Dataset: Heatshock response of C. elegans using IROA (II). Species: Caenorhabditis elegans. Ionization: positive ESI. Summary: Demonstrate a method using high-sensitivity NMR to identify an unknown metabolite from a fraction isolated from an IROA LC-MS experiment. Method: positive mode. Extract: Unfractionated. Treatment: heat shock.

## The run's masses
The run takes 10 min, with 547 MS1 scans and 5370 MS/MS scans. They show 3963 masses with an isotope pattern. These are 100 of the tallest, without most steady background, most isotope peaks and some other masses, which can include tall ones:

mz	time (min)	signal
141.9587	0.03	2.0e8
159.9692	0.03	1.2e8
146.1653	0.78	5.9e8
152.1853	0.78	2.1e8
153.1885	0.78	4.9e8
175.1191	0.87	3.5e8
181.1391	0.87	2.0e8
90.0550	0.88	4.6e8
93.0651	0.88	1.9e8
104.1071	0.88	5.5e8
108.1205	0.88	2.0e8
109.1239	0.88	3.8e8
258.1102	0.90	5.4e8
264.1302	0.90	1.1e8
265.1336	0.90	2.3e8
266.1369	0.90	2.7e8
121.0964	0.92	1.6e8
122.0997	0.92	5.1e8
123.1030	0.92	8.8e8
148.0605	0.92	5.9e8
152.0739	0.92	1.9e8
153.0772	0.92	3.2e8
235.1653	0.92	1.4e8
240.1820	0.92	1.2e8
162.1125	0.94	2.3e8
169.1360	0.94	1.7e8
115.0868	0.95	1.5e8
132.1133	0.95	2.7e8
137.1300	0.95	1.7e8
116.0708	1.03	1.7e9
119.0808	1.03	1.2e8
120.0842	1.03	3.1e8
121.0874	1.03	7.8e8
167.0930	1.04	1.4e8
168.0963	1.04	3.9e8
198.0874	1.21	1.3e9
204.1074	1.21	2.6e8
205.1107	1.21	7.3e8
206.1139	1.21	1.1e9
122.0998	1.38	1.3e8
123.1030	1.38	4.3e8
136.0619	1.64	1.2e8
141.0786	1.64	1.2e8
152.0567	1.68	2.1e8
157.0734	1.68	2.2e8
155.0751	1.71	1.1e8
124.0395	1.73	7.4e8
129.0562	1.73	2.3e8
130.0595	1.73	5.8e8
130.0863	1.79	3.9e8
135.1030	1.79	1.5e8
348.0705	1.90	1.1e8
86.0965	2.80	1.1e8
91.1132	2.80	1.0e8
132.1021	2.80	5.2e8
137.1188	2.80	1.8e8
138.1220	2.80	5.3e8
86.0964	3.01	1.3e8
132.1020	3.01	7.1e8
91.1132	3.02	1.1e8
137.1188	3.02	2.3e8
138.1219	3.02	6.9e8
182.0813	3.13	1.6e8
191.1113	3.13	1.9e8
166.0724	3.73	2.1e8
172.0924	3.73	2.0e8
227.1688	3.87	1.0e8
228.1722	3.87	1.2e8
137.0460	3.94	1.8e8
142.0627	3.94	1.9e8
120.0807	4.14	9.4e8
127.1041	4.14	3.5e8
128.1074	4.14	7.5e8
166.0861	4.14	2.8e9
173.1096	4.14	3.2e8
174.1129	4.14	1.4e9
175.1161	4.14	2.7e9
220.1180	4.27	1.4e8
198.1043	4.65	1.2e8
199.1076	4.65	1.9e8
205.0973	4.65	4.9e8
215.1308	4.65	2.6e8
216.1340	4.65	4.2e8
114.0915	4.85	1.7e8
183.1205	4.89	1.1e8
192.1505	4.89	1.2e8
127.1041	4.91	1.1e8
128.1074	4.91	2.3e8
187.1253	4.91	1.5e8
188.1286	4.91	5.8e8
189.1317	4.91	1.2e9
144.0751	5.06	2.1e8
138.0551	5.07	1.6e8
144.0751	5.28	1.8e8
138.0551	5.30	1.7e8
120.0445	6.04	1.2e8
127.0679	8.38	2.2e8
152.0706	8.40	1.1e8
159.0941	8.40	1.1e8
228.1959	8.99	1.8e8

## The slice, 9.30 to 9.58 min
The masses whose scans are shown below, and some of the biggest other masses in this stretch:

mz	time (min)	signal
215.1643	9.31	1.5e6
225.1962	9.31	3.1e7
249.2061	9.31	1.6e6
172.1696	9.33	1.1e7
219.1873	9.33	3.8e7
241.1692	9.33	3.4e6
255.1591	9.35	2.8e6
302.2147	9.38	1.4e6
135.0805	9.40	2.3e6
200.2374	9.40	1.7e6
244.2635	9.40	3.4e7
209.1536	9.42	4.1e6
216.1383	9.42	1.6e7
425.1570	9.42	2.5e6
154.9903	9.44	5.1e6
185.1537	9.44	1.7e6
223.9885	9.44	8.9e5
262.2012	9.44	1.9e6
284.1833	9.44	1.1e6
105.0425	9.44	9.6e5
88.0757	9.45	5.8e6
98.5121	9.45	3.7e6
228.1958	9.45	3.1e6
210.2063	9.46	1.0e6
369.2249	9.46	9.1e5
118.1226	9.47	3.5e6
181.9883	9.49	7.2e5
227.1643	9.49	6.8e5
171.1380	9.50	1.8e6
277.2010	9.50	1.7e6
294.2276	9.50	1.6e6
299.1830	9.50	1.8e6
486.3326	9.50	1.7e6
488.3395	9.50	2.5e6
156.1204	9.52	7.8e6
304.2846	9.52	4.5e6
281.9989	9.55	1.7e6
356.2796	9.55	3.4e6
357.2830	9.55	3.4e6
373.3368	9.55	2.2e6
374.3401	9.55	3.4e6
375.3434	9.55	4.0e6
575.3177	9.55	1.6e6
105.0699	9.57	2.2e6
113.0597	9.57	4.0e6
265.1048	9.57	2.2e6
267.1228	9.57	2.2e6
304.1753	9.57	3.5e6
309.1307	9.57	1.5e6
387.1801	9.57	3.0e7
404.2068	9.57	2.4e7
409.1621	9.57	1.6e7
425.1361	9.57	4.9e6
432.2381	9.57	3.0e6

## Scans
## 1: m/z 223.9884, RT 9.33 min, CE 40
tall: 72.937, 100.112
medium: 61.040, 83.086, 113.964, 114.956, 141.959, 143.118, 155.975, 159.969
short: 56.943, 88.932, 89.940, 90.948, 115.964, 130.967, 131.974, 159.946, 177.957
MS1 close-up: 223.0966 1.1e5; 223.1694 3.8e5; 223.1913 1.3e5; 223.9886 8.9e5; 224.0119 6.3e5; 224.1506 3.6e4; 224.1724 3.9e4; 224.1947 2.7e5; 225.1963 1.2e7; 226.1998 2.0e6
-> Reads as inorganic or metal-containing ion. Confidence 0.65. The spectrum may be mixed.

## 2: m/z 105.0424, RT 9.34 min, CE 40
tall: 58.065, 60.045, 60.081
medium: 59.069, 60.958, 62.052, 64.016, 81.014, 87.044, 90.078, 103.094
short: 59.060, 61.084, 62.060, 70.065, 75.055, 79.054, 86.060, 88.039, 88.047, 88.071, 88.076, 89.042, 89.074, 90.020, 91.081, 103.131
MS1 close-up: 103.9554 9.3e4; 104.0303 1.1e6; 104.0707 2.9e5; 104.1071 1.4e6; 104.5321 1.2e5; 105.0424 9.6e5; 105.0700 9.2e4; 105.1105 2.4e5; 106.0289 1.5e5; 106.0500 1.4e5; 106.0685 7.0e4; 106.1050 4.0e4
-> Small ions: 88.039 C3H6NO2+, 60.045 C2H6NO+. No confident formula. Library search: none.

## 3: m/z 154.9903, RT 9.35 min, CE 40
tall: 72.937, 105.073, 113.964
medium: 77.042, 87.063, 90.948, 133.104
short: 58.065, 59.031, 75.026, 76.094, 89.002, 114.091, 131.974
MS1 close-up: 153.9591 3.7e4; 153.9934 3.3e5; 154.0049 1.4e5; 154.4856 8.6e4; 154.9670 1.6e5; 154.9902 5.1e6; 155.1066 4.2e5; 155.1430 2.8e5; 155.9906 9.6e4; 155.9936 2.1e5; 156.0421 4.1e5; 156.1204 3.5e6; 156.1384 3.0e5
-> Probably not a sample metabolite as such: iron adduct ion, FeC4H7N2O+. Confidence 0.95.

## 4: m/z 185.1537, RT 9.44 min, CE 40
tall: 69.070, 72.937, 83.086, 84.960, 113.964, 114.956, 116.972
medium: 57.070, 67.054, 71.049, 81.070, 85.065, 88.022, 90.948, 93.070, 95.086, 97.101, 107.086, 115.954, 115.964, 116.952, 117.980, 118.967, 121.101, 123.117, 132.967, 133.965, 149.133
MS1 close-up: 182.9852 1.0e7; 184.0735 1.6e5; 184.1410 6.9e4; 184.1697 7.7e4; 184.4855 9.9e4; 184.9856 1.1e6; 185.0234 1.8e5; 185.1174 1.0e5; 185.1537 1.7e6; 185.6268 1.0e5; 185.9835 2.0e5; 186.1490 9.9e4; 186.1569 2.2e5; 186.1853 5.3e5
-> Ion C11H21O2+, likely [M+H]+ of C11H20O2; structure open. Some main peaks are unassigned, so the spectrum may be mixed. The spectrum may be mixed.

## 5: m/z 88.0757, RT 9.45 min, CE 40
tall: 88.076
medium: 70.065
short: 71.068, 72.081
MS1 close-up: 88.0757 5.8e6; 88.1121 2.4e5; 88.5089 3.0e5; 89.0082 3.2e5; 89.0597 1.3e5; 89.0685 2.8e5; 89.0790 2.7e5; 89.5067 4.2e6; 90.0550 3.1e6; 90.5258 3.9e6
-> Ion formula C4H10NO+; adduct and structure open. Confidence 1.00.
Annotated peaks:
88.076: precursor
70.065: C4H8N+ (loss of H2O)

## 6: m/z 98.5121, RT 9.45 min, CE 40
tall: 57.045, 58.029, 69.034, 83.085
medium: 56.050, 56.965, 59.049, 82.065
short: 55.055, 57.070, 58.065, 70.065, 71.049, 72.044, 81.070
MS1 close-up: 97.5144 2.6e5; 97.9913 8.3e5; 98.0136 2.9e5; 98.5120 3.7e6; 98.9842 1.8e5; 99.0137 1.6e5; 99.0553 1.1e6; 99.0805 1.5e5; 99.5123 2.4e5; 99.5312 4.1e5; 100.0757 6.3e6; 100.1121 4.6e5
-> No confident formula. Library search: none.

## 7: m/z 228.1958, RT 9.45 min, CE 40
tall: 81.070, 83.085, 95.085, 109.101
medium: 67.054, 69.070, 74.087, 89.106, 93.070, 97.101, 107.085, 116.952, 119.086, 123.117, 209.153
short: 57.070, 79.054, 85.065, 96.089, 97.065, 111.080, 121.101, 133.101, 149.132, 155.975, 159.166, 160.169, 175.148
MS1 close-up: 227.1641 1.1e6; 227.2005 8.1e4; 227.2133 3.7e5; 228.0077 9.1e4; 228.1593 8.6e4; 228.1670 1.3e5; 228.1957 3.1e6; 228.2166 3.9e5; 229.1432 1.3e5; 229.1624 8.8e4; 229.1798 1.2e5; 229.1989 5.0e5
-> Ion formula C13H26NO2+; adduct and structure open. Confidence 1.00.
Annotated peaks:
175.148: C13H19+ (loss of 2 H2O + NH3)
160.169: C9H22NO+ (loss of C4H4O)
149.132: C11H17+
133.101: C10H13+
123.117: C9H15+
121.101: C9H13+
119.086: C9H11+
111.080: C7H11O+
109.101: C8H13+
107.085: C8H11+
97.101: C7H13+
97.065: C6H9O+
95.085: C7H11+
93.070: C7H9+
85.065: C5H9O+
83.085: C6H11+
81.070: C6H9+
79.054: C6H7+
69.070: C5H9+
67.054: C5H7+
57.070: C4H9+

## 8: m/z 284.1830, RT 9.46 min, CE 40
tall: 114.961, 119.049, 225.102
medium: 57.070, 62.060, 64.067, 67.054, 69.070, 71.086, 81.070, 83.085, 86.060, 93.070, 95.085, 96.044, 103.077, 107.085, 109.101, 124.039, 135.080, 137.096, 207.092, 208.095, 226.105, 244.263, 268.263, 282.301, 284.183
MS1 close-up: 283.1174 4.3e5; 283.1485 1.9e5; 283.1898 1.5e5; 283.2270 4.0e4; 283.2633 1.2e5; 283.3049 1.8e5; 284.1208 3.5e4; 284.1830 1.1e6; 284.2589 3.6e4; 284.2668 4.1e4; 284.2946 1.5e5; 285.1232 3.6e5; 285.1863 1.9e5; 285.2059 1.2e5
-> Small ions: 86.060 C4H8NO+, 83.085 C6H11+, 81.070 C6H9+, 71.086 C5H11+, 69.070 C5H9+, 67.054 C5H7+, 62.060 C2H8NO+, 57.070 C4H9+. No confident formula. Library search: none.

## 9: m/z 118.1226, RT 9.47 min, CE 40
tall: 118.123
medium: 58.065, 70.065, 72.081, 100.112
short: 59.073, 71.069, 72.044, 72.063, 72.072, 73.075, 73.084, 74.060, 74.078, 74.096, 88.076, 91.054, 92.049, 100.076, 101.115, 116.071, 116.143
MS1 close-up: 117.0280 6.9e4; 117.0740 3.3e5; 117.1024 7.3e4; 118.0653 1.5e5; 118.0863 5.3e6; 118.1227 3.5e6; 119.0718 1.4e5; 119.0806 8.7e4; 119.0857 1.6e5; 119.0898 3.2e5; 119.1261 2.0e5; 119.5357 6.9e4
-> Tentatively N,N-Diethylethanolamine, CCN(CC)CCO (C6H15NO, [M+H]+). Confidence 0.61. The spectrum may be mixed.
Annotated peaks:
118.123: precursor
100.112: C6H14N+ (loss of H2O)
88.076: C4H10NO+ (loss of C2H6)
74.096: C4H12N+ (loss of C2H4O)
74.060: C3H8NO+ (loss of C3H8)
72.081: C4H10N+ (loss of C2H6O)
70.065: C4H8N+
58.065: C3H8N+ (loss of C3H8O)
Ranked candidates for C6H15NO [M+H]+:
N,N-Diethylethanolamine, CCN(CC)CCO 61%
other 39%

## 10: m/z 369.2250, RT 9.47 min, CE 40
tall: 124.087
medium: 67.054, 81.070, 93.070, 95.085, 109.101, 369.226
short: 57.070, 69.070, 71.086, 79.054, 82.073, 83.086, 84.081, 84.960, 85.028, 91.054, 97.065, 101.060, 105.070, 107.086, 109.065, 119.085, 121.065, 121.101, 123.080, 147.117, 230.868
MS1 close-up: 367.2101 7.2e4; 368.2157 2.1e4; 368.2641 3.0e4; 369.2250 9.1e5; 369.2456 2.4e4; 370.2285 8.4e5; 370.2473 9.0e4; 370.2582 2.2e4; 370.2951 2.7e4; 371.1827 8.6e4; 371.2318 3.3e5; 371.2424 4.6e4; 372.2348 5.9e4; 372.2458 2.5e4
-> Small ions: 147.117 C11H15+, 124.087 C6H10N3+, 123.080 C8H11O+, 121.101 C9H13+, 121.065 C8H9O+, 119.085 C9H11+, 109.101 C8H13+, 109.065 C7H9O+, 107.086 C8H11+, 105.070 C8H9+, 97.065 C6H9O+, 95.085 C7H11+, 93.070 C7H9+, 91.054 C7H7+, 85.028 C4H5O2+, 84.081 C5H10N+, 83.086 C6H11+, 81.070 C6H9+, 79.054 C6H7+, 71.086 C5H11+, 69.070 C5H9+, 67.054 C5H7+, 57.070 C4H9+. No confident formula. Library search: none.

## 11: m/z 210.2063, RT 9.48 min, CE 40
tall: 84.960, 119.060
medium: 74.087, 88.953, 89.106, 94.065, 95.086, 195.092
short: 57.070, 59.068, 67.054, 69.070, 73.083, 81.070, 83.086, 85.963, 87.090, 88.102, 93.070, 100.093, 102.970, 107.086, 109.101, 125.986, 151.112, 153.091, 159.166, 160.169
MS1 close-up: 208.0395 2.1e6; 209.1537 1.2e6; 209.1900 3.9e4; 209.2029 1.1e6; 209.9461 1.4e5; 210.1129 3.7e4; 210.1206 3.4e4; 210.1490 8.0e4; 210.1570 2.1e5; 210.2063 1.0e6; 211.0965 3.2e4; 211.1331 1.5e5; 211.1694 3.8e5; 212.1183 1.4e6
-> No confident formula. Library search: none.

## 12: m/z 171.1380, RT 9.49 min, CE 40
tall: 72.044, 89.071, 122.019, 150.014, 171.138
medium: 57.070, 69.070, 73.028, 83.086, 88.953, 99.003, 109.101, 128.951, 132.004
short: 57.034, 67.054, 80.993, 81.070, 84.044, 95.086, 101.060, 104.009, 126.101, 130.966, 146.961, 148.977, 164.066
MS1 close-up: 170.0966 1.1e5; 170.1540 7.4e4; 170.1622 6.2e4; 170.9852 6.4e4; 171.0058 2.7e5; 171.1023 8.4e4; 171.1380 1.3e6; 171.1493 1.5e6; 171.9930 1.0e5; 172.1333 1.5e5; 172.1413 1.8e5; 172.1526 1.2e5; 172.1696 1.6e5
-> Ion C10H19O2+, likely [M+H]+ of C10H18O2; structure open. Some main peaks are unassigned, so the spectrum may be mixed. The spectrum may be mixed.

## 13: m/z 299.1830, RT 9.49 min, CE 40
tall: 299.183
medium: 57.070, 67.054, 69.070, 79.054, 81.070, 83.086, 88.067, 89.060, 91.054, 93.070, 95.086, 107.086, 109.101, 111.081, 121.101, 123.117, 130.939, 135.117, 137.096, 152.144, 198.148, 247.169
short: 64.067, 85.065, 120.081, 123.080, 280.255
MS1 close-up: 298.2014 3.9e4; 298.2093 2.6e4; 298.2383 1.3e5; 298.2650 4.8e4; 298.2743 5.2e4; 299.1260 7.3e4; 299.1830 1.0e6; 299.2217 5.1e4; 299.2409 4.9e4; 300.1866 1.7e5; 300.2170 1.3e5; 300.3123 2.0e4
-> Small ions: 152.144 C10H18N+, 135.117 C10H15+, 123.117 C9H15+, 121.101 C9H13+, 120.081 C8H10N+, 109.101 C8H13+, 107.086 C8H11+, 95.086 C7H11+, 93.070 C7H9+, 91.054 C7H7+, 89.060 C4H9O2+, 85.065 C5H9O+, 83.086 C6H11+, 81.070 C6H9+, 79.054 C6H7+, 69.070 C5H9+, 67.054 C5H7+, 57.070 C4H9+. No confident formula. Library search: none.

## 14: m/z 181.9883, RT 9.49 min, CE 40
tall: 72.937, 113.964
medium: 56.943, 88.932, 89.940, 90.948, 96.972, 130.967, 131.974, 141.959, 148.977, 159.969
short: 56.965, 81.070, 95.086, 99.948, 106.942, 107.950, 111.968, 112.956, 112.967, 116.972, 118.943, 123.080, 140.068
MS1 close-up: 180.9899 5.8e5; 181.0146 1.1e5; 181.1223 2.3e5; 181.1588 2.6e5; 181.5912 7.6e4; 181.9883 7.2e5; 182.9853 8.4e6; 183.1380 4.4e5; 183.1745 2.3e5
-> Reads as inorganic or metal-containing ion. Confidence 0.80.

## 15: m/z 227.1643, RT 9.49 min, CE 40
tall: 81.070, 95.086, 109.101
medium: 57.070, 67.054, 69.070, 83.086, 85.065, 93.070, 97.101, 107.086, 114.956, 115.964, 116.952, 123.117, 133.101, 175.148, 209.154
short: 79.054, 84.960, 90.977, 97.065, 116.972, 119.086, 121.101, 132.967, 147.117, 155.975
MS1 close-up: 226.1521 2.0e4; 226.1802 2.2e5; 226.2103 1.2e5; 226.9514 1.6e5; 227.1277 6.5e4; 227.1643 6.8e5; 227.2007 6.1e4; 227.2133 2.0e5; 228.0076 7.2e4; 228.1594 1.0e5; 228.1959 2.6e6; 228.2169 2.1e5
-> Ion formula C13H23O3+; adduct and structure open. Confidence 1.00.
Annotated peaks:
209.154: C13H21O2+ (loss of H2O)
147.117: C11H15+
133.101: C10H13+
123.117: C9H15+
121.101: C9H13+
119.086: C9H11+
109.101: C8H13+
107.086: C8H11+
97.101: C7H13+
97.065: C6H9O+
95.086: C7H11+
93.070: C7H9+
85.065: C5H9O+
83.086: C6H11+
81.070: C6H9+
79.054: C6H7+
69.070: C5H9+
67.054: C5H7+
57.070: C4H9+

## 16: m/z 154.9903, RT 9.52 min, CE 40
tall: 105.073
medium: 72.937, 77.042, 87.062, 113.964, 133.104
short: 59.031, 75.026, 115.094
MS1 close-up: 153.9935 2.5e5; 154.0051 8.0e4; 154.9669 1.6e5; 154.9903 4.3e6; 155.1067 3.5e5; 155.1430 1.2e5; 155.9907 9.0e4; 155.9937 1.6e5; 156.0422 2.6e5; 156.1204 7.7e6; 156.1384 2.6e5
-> Probably not a sample metabolite as such: iron adduct ion, FeC4H7N2O+. Confidence 0.95.

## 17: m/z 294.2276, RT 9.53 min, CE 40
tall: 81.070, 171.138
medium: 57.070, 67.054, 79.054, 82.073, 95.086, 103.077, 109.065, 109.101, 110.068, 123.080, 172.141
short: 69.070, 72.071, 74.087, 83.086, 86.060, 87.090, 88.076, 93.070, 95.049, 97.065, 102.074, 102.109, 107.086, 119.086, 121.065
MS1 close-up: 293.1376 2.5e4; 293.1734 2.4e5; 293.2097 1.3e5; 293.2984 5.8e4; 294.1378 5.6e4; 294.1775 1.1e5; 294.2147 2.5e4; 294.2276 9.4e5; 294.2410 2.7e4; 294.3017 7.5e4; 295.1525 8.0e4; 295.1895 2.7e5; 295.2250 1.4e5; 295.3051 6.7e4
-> Ion formula probably C14H32NO5+. This ion alone may not settle the call. Confidence 0.78.
Annotated peaks:
123.080: C8H11O+
121.065: C8H9O+
119.086: C9H11+
109.101: C8H13+
109.065: C7H9O+
107.086: C8H11+
97.065: C6H9O+
95.086: C7H11+
95.049: C6H7O+
93.070: C7H9+
83.086: C6H11+
81.070: C6H9+
79.054: C6H7+
69.070: C5H9+
67.054: C5H7+
57.070: C4H9+

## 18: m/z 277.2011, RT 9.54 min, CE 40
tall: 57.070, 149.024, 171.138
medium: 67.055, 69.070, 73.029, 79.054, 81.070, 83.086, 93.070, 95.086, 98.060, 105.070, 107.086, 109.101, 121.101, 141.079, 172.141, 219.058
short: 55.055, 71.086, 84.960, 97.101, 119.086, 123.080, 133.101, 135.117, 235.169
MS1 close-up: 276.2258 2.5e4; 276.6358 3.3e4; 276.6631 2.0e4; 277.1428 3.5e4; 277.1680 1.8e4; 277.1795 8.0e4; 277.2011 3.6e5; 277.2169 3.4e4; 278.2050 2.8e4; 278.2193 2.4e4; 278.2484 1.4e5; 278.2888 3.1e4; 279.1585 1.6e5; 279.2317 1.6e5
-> Comes out with scan 17, and the two masses fit one molecule, C14H28O5, as [M+NH4]+ there and [M+H]+ here. The ion is then C14H29O5+.
Annotated peaks:
171.138: C10H19O2+
135.117: C10H15+
133.101: C10H13+
123.080: C8H11O+
121.101: C9H13+
119.086: C9H11+
109.101: C8H13+
107.086: C8H11+
105.070: C8H9+
97.101: C7H13+
95.086: C7H11+
93.070: C7H9+
83.086: C6H11+
81.070: C6H9+
79.054: C6H7+
73.029: C3H5O2+
71.086: C5H11+
69.070: C5H9+
67.055: C5H7+
57.070: C4H9+
55.055: C4H7+

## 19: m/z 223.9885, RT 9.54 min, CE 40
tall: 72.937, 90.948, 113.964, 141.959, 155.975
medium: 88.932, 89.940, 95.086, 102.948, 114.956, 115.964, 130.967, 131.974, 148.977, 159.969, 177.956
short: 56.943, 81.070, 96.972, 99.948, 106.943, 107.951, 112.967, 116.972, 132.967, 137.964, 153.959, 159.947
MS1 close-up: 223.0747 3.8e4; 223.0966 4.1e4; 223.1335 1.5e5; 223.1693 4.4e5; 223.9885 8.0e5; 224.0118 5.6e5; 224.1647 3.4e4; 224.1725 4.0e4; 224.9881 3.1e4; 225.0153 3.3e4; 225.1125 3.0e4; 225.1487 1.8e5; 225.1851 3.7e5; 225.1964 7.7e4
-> Reads as inorganic or metal-containing ion. Confidence 0.80.

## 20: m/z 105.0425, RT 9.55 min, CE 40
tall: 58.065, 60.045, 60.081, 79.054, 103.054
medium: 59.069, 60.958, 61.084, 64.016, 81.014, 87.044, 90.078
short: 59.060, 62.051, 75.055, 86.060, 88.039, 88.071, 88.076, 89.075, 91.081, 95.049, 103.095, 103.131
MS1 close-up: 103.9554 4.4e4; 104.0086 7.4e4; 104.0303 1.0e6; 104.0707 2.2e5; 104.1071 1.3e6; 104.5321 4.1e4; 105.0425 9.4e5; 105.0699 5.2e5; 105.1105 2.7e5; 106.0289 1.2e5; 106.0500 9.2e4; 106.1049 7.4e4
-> Ion formula probably C4H6N2Na+. This ion alone may not settle the call.

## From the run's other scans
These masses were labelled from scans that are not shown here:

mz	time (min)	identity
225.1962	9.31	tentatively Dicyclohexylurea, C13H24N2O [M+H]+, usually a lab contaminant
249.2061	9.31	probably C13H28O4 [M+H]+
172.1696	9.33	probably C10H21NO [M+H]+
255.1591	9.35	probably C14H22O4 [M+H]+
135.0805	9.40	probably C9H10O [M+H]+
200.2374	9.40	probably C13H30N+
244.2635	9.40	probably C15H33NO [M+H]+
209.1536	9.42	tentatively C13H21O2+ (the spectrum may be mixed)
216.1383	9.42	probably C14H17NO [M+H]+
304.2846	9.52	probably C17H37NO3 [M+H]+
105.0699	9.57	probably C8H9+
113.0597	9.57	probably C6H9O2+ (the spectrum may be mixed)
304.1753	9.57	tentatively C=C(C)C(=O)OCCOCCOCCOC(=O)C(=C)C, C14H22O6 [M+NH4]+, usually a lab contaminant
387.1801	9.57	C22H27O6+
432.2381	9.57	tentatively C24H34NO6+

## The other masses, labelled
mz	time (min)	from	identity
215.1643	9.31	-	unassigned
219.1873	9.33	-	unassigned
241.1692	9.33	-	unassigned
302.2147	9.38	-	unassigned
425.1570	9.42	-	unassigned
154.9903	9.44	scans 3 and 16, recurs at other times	probably an iron adduct ion (perhaps background, or a peak's tail)
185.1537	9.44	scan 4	probably C11H20O2 [M+H]+ (the spectrum may be mixed)
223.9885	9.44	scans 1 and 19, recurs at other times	probably an inorganic or metal-containing ion (perhaps background, or a peak's tail)
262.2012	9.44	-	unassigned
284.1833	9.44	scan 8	unassigned
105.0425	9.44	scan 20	tentatively C4H6N2Na+
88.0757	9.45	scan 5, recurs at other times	C4H10NO+ (perhaps background, or a peak's tail)
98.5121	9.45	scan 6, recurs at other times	unassigned (perhaps background, or a peak's tail)
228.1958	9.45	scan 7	C13H26NO2+
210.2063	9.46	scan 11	unassigned
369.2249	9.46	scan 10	unassigned
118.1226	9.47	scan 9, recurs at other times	tentatively N,N-Diethylethanolamine, C6H15NO [M+H]+ (the spectrum may be mixed), usually a lab contaminant (perhaps background, or a peak's tail)
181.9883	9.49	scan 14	probably an inorganic or metal-containing ion
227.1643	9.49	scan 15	C13H23O3+
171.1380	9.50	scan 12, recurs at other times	probably C10H18O2 [M+H]+ (the spectrum may be mixed) (perhaps background, or a peak's tail)
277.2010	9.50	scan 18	tentatively C14H29O5+, which with 299.1830 and 294.2276 fits [M+H]+ of C14H28O5
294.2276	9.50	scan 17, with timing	probably [M+NH4]+ of the molecule that gives 277.2010 (tentatively C14H28O5)
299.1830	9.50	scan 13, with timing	probably [M+Na]+ of the molecule that gives 277.2010 (tentatively C14H28O5)
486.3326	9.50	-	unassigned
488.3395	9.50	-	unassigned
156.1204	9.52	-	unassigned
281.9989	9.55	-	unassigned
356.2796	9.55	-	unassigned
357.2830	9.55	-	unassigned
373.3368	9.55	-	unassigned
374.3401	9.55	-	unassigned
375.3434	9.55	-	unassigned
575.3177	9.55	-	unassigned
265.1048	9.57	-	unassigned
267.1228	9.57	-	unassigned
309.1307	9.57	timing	probably [M+Na]+ of the molecule that gives 304.1753 (tentatively C=C(C)C(=O)OCCOCCOCCOC(=O)C(=C)C), usually a lab contaminant
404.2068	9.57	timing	probably [M+NH4]+ of the molecule that gives 387.1801 (C22H26O6)
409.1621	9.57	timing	probably [M+Na]+ of the molecule that gives 387.1801 (C22H26O6)
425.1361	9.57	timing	probably [M+K]+ of the molecule that gives 387.1801 (C22H26O6)

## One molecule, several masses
- At 9.50 min, 3 masses probably come from one molecule, C14H28O5: 277.2010 [M+H]+, 299.1830 [M+Na]+ and 294.2276 [M+NH4]+.
- At 9.57 min, 2 masses probably come from one molecule, tentatively C=C(C)C(=O)OCCOCCOCCOC(=O)C(=C)C (C14H22O6), usually a lab contaminant: 304.1753 [M+NH4]+ and 309.1307 [M+Na]+.
- At 9.57 min, 4 masses probably come from one molecule, C22H26O6: 387.1801 [M+H]+, 409.1621 [M+Na]+, 404.2068 [M+NH4]+ and 425.1361 [M+K]+.